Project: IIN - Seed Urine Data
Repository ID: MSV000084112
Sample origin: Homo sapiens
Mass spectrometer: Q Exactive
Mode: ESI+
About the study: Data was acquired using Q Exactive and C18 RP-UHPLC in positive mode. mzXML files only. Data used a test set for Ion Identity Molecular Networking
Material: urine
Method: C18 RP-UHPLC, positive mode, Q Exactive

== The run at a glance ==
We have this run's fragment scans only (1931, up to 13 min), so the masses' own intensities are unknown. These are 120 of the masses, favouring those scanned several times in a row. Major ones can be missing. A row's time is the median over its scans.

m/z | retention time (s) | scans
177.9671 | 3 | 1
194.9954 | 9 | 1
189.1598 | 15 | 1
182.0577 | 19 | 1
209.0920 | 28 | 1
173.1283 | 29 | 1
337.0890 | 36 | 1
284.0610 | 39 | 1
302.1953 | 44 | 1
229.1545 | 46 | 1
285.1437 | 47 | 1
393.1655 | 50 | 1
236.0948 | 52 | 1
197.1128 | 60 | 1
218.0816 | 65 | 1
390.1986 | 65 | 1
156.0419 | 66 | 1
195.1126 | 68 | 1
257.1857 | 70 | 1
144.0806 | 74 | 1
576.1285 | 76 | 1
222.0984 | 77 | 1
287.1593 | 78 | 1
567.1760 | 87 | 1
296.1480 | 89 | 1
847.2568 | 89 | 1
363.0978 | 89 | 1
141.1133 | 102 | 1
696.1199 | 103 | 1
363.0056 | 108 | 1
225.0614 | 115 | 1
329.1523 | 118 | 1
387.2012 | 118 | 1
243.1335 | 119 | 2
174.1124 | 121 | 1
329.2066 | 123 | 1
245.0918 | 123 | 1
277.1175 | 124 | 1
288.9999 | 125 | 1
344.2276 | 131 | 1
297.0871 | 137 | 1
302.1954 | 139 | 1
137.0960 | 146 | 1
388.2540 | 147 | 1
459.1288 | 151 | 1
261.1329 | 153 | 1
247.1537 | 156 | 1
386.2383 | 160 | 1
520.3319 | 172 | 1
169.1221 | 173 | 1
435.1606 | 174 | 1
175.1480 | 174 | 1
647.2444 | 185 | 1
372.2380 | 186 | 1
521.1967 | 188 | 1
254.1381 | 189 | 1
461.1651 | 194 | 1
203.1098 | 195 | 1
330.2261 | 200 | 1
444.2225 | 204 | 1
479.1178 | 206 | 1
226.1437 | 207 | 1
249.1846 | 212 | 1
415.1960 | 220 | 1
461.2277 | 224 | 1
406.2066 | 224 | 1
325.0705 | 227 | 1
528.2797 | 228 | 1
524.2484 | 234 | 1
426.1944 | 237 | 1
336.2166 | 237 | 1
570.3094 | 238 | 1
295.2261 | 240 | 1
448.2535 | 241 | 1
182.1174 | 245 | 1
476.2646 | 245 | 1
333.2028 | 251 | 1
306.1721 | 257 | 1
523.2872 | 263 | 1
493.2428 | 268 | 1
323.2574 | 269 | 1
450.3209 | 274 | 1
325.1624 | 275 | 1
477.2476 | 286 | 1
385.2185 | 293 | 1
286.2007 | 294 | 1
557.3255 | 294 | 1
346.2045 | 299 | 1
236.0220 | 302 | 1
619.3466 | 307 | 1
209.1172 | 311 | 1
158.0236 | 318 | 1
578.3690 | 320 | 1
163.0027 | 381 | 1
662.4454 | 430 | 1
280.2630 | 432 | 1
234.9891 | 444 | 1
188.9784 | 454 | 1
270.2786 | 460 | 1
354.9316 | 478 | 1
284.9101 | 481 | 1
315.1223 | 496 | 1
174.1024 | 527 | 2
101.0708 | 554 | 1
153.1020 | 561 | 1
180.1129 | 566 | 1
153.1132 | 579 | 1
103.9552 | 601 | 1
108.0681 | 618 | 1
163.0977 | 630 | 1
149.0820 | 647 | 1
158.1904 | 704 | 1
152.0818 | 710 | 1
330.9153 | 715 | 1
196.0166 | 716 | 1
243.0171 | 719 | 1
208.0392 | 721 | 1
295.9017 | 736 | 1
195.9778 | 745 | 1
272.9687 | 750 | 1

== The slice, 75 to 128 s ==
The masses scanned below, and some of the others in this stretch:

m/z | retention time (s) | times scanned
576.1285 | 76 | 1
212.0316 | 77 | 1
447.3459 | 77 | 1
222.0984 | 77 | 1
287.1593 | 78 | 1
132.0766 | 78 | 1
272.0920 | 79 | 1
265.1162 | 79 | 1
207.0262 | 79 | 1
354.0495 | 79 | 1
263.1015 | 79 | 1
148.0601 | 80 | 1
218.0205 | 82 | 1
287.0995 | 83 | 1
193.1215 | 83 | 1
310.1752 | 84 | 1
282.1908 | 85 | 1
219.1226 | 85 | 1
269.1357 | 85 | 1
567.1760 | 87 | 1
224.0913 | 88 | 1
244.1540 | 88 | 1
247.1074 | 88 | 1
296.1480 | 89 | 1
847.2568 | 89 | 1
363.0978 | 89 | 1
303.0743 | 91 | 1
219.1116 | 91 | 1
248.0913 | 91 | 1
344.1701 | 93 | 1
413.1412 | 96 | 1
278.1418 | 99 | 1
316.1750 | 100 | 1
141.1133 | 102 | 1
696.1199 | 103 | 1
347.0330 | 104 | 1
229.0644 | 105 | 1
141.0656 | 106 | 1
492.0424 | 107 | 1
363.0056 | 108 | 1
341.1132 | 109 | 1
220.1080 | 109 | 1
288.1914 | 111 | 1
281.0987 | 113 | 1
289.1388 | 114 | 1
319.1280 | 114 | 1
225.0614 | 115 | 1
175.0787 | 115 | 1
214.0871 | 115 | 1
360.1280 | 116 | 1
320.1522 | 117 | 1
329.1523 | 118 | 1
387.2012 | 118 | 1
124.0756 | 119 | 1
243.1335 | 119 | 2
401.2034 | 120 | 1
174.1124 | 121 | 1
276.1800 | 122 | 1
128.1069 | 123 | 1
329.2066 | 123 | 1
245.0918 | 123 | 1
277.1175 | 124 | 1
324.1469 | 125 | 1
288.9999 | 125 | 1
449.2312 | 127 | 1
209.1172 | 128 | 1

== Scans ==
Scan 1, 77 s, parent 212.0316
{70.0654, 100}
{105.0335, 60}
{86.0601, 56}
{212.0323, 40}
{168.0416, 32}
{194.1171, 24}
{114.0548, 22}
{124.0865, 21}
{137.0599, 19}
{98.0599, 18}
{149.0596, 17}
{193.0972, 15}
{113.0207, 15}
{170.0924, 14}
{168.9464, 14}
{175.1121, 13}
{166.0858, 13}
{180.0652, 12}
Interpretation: The ion is C10H7NNaO3+. This ion alone may not settle the call.

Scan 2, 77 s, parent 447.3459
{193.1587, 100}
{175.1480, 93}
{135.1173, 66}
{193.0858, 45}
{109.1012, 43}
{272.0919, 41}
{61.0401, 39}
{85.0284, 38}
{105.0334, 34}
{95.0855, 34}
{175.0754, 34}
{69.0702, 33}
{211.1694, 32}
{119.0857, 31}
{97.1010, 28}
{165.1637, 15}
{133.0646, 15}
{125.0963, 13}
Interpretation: Ion formula probably C28H47O4+. This scan alone may not settle the call. Confidence 0.70.

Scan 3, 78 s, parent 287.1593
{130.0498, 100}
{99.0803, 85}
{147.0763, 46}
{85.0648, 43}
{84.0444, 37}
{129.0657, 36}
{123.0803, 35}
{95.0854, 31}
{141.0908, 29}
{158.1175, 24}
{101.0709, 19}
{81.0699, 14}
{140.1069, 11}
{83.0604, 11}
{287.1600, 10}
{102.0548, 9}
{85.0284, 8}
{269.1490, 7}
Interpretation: C13H23N2O5+; most likely C13H22N2O5 as [M+H]+. No structure assigned. Confidence 0.82.

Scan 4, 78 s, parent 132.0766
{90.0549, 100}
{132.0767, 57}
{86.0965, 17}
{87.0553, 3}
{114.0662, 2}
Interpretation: Tentatively Creatine, CN(CC(=O)O)C(=N)N or a related isomer (C4H9N3O2, [M+H]+). Confidence 0.66. Class: Carboxylic acids and derivatives.
Ranked candidates for C4H9N3O2 [M+H]+:
  Creatine, CN(CC(=O)O)C(=N)N: 0.44
  not listed: 0.56

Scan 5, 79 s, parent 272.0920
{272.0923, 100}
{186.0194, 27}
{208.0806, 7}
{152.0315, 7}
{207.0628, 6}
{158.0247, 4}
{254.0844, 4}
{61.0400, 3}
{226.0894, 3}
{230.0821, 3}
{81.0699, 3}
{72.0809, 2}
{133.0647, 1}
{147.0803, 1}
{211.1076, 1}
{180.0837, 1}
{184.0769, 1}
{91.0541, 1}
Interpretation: Ion formula probably C10H19NNaO4S+. Confidence 0.70.
Ranked candidates for C10H19NO4S [M+Na]+:
  N-acetylfelinine*, CC(=O)NC(CSC(C)(C)CCO)C(=O)O: 0.30
  not listed: 0.70

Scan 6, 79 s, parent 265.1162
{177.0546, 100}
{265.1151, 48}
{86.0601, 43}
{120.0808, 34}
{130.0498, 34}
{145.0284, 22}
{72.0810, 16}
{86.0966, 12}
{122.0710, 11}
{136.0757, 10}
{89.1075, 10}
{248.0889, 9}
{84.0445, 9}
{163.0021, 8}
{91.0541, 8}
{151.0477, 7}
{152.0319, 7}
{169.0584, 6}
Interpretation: Ion formula probably C11H18N2NaO4+. This scan alone may not settle the call. Confidence 0.71.

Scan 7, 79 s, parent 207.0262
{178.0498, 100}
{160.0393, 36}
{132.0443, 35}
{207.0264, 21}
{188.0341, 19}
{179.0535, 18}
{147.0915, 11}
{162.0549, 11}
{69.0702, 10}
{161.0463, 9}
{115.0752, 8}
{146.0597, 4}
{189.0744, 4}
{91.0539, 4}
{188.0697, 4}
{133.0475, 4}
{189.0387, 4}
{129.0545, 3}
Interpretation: Ion formula probably C8H8NaO5+. This ion alone may not settle the call. Much of the strong signal is not assigned to this ion.

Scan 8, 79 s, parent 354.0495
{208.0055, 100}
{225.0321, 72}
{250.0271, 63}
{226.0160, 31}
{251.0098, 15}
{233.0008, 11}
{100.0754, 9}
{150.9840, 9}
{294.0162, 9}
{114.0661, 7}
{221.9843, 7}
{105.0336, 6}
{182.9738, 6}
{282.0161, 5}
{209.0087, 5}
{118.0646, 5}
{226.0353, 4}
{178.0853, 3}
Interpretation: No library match. Ranked ion formulas (unconfirmed): C12H12N5O6S+, score 0.21. Low-mass fragments fit 118.0646 C8H8N+, 114.0661 C4H8N3O+, 100.0754 C5H10NO+.

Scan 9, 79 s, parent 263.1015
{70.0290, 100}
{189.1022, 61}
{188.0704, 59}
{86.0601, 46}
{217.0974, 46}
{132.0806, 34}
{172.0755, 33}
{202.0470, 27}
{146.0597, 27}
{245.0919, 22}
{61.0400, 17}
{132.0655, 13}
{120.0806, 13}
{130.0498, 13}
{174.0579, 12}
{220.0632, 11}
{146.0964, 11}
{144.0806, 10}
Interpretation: C13H15N2O4+; most likely C13H14N2O4 as [M+H]+. No structure assigned. This scan alone may not settle the call. Confidence 0.73.
Ranked candidates for C13H14N2O4 [M+H]+:
  O=C(O)CC1NC(=O)C(Cc2ccccc2)NC1=O: 0.17
  2-(3-amino-2,5-dioxopyrrolidin-1-yl)-3-phenylpropanoic acid, NC1CC(=O)N(C(Cc2ccccc2)C(=O)O)C1=O: 0.03
  6-amino-3-benzyl-1,4-oxazocane-2,5,8-trione, NC1CC(=O)OC(=O)C(Cc2ccccc2)NC1=O: 0.03
  5-benzyl-1-methyl-3,6-dioxopiperazine-2-carboxylic acid, CN1C(=O)C(Cc2ccccc2)NC(=O)C1C(=O)O: 0.03
  not listed: 0.74

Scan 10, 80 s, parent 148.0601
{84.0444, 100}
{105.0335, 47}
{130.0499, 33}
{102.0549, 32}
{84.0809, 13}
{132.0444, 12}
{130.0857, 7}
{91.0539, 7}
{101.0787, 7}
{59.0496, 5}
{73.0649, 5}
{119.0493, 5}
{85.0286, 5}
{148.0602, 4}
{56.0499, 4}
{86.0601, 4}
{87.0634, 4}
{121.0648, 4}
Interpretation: Tentatively glutamic acid, NC(CCC(=O)O)C(=O)O (C5H9NO4, [M+H]+). Confidence 0.57. Class: Carboxylic acids and derivatives.
Ranked candidates for C5H9NO4 [M+H]+:
  glutamic acid, NC(CCC(=O)O)C(=O)O: 0.57
  not listed: 0.43

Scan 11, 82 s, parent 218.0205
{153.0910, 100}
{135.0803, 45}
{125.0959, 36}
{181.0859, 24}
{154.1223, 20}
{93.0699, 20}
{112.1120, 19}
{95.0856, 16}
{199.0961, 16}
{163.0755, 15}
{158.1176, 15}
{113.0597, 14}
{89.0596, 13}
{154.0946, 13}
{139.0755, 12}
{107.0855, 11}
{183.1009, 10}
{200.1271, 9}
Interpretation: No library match. No formula scored well. Low-mass fragments fit 113.0597 C6H9O2+.

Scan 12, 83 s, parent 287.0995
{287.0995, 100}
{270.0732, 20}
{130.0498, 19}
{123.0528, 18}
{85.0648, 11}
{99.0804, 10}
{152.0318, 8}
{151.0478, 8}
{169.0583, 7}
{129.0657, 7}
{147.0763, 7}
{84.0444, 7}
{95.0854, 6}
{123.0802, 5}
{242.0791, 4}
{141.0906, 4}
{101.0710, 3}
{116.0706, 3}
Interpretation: Tentatively Phenylacetylglutamine, NC(=O)CCC(NC(=O)Cc1ccccc1)C(=O)O (C13H16N2O4, [M+Na]+). Confidence 0.65. Class: Carboxylic acids and derivatives.
Ranked candidates for C13H16N2O4 [M+Na]+:
  Phenylacetylglutamine, NC(=O)CCC(NC(=O)Cc1ccccc1)C(=O)O: 0.65
  not listed: 0.35

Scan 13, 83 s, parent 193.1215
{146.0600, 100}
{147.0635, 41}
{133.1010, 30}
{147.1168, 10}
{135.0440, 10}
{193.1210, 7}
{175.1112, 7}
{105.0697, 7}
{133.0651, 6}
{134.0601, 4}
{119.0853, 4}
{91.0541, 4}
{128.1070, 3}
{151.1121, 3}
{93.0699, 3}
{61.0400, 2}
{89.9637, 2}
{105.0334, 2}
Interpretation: C12H17O2+; most likely C12H16O2 as [M+H]+. No structure assigned. Much of the strong signal is not assigned to this ion.

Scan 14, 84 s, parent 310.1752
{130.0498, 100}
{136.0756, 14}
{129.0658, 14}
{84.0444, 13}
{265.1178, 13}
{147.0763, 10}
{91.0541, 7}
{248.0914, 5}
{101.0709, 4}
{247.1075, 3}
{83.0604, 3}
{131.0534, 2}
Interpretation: Ion formula probably C15H24N3O4+. Confidence 0.89.

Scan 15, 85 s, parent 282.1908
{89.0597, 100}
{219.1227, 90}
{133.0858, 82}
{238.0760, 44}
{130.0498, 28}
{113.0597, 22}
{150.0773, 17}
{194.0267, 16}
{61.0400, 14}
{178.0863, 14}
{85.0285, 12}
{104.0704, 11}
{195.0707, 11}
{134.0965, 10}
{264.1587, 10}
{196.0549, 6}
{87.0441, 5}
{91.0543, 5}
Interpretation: Ion formula probably C12H28NO6+. This ion alone may not settle the call. Confidence 0.60.

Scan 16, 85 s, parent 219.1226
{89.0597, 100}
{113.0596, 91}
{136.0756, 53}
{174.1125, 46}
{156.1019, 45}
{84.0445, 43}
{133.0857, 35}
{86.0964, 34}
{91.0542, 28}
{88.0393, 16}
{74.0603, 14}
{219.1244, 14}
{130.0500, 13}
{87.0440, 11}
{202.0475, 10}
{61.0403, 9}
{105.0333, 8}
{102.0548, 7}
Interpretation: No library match. No formula scored well. Low-mass fragments fit 174.1125 C8H16NO3+, 156.1019 C8H14NO2+, 136.0756 C8H10NO+, 113.0596 C6H9O2+, 89.0597 C4H9O2+.

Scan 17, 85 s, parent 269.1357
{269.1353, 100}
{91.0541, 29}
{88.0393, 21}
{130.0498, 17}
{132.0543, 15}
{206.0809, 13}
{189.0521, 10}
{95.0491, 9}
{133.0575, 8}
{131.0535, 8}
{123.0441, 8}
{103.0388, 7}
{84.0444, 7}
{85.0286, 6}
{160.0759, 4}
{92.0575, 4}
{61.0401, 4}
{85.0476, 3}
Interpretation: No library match. No formula scored well. Low-mass fragments fit 103.0388 C4H7O3+, 91.0541 C7H7+, 88.0393 C3H6NO2+, 85.0286 C4H5O2+, 84.0444 C4H6NO+.

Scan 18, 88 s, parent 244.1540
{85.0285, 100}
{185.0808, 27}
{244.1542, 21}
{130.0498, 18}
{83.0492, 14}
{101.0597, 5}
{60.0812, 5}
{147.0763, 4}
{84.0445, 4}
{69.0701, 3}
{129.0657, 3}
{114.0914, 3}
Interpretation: The ion is C12H22NO4+. Confidence 1.00. Class: Fatty Acyls.

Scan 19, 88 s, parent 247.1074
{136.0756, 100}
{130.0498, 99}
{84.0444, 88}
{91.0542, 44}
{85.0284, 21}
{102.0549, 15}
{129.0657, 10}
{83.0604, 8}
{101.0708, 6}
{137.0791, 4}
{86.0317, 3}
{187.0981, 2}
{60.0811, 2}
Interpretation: C13H16N2O4, seen as [M+H-H2O]+; assigned to Phenylacetylglutamine, NC(=O)CCC(NC(=O)Cc1ccccc1)C(=O)O. Confidence 0.90.
Ranked candidates:
  Phenylacetylglutamine, NC(=O)CCC(NC(=O)Cc1ccccc1)C(=O)O as [M+H-H2O]+: 0.90
  Antineoplaston A10, O=C1CCC(NC(=O)Cc2ccccc2)C(=O)N1 as [M+H]+: 0.07
  not listed: 0.03

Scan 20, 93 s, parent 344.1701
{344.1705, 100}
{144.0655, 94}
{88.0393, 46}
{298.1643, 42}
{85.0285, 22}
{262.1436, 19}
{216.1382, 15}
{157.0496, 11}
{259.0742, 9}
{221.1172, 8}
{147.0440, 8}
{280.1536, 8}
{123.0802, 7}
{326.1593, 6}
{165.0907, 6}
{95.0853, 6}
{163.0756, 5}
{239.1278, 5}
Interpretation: The ion is C16H26NO7+. Confidence 1.00.

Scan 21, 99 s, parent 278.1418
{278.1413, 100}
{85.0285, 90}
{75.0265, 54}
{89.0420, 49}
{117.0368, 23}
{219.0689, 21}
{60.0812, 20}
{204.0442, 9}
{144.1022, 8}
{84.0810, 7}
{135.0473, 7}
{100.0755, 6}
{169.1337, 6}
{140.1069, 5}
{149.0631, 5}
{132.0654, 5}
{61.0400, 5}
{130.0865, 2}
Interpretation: C12H24NO4S+; most likely C12H23NO4S as [M+H]+. No structure assigned. Confidence 0.72.
Ranked candidates:
  CCSCCC(=O)OC(CC(=O)[O-])C[N+](C)(C)C as [M+H]+ (in silico): 0.19
  CSCCCC(=O)OC(CC(=O)O)C[N+](C)(C)C as [M]+ (in silico): 0.03
  not listed: 0.78

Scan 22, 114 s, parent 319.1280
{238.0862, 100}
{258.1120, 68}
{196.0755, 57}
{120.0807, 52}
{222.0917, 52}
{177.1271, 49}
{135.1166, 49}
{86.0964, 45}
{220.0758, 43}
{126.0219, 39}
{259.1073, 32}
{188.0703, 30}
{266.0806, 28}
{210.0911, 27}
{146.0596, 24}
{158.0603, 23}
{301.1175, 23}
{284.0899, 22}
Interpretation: The ion is C16H19N2O5+. Confidence 0.98.

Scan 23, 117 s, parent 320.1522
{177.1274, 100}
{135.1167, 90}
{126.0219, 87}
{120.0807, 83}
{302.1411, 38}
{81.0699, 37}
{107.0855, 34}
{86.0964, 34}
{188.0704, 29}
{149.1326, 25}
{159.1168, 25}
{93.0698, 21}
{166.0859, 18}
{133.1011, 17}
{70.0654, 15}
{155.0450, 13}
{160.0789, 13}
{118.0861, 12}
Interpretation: C14H26NO5S+; most likely C14H25NO5S as [M+H]+. No structure assigned. Confidence 0.71.

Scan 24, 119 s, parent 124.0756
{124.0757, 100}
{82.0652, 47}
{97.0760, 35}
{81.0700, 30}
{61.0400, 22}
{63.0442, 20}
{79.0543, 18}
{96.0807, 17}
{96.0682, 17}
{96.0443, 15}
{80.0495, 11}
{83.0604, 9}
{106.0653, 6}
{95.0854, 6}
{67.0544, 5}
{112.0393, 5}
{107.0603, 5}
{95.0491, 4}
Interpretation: The ion is C7H10NO+. Confidence 0.98.

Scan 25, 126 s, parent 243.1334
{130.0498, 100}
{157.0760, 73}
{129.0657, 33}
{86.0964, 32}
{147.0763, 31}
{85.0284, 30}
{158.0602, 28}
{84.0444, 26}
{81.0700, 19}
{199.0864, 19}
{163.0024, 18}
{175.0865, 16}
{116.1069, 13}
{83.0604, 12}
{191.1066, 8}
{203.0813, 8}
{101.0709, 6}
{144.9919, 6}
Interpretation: C11H19N2O4+; most likely C11H18N2O4 as [M+H]+. No structure assigned. Confidence 0.84. Class: Carboxylic acids and derivatives.
Ranked candidates for C11H18N2O4 [M+H]+:
  5-amino-2-(hex-2-enoylamino)-5-oxopentanoic acid, CCCC=CC(=O)NC(CCC(N)=O)C(=O)O (in silico): 0.15
  not listed: 0.85

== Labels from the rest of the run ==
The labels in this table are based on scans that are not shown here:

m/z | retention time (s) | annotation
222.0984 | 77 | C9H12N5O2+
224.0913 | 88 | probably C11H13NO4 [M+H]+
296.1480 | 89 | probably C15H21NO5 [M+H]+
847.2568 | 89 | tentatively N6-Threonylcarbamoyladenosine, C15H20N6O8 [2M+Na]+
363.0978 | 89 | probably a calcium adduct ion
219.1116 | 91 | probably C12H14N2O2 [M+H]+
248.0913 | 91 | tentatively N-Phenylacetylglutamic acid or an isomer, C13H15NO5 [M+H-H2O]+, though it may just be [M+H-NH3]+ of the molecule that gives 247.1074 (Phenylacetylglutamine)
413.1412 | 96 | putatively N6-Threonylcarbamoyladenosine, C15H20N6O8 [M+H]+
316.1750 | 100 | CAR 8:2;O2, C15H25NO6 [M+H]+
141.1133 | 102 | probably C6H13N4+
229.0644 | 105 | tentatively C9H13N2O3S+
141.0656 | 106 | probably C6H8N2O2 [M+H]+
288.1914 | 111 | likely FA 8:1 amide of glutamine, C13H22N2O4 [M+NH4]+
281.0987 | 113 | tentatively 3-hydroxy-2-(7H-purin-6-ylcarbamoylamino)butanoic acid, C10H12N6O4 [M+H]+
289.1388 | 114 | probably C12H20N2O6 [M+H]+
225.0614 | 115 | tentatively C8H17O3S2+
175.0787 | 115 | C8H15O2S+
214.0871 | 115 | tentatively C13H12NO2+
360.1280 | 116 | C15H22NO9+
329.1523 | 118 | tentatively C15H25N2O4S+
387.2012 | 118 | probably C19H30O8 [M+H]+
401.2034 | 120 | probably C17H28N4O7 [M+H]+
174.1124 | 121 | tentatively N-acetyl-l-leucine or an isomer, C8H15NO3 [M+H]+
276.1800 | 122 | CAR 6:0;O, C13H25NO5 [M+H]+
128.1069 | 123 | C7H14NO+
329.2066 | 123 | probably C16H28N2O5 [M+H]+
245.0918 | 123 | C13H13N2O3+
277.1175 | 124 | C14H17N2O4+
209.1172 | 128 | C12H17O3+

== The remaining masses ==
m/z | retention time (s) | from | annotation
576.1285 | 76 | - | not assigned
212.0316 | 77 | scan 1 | probably C10H7NNaO3+
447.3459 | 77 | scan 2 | tentatively C28H47O4+
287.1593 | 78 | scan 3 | probably C13H22N2O5 [M+H]+
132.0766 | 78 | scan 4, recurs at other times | tentatively Creatine or an isomer, C4H9N3O2 [M+H]+ (perhaps background, or a peak's tail)
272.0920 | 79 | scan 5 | tentatively C10H19NNaO4S+
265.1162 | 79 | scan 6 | tentatively C11H18N2NaO4+
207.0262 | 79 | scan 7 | tentatively C8H8NaO5+ (the spectrum may be mixed)
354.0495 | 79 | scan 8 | not assigned
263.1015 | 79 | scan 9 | probably C13H14N2O4 [M+H]+
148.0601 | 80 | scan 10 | tentatively glutamic acid, C5H9NO4 [M+H]+
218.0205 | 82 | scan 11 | not assigned
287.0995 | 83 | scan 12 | tentatively Phenylacetylglutamine, C13H16N2O4 [M+Na]+
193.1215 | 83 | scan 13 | probably C12H16O2 [M+H]+ (the spectrum may be mixed)
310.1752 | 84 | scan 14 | tentatively C15H24N3O4+
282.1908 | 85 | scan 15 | tentatively C12H28NO6+
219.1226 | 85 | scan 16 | not assigned
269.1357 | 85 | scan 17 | not assigned
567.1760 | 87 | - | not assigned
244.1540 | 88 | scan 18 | C12H22NO4+
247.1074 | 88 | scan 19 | Phenylacetylglutamine, C13H16N2O4 [M+H-H2O]+
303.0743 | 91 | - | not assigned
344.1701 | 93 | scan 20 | C16H26NO7+
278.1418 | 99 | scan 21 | probably C12H23NO4S [M+H]+
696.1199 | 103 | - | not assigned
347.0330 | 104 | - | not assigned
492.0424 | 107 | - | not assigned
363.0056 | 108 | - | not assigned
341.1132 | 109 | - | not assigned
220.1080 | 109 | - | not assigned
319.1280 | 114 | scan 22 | C16H19N2O5+
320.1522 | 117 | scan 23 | probably C14H25NO5S [M+H]+
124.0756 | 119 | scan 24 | C7H10NO+
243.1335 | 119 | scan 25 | probably C11H18N2O4 [M+H]+
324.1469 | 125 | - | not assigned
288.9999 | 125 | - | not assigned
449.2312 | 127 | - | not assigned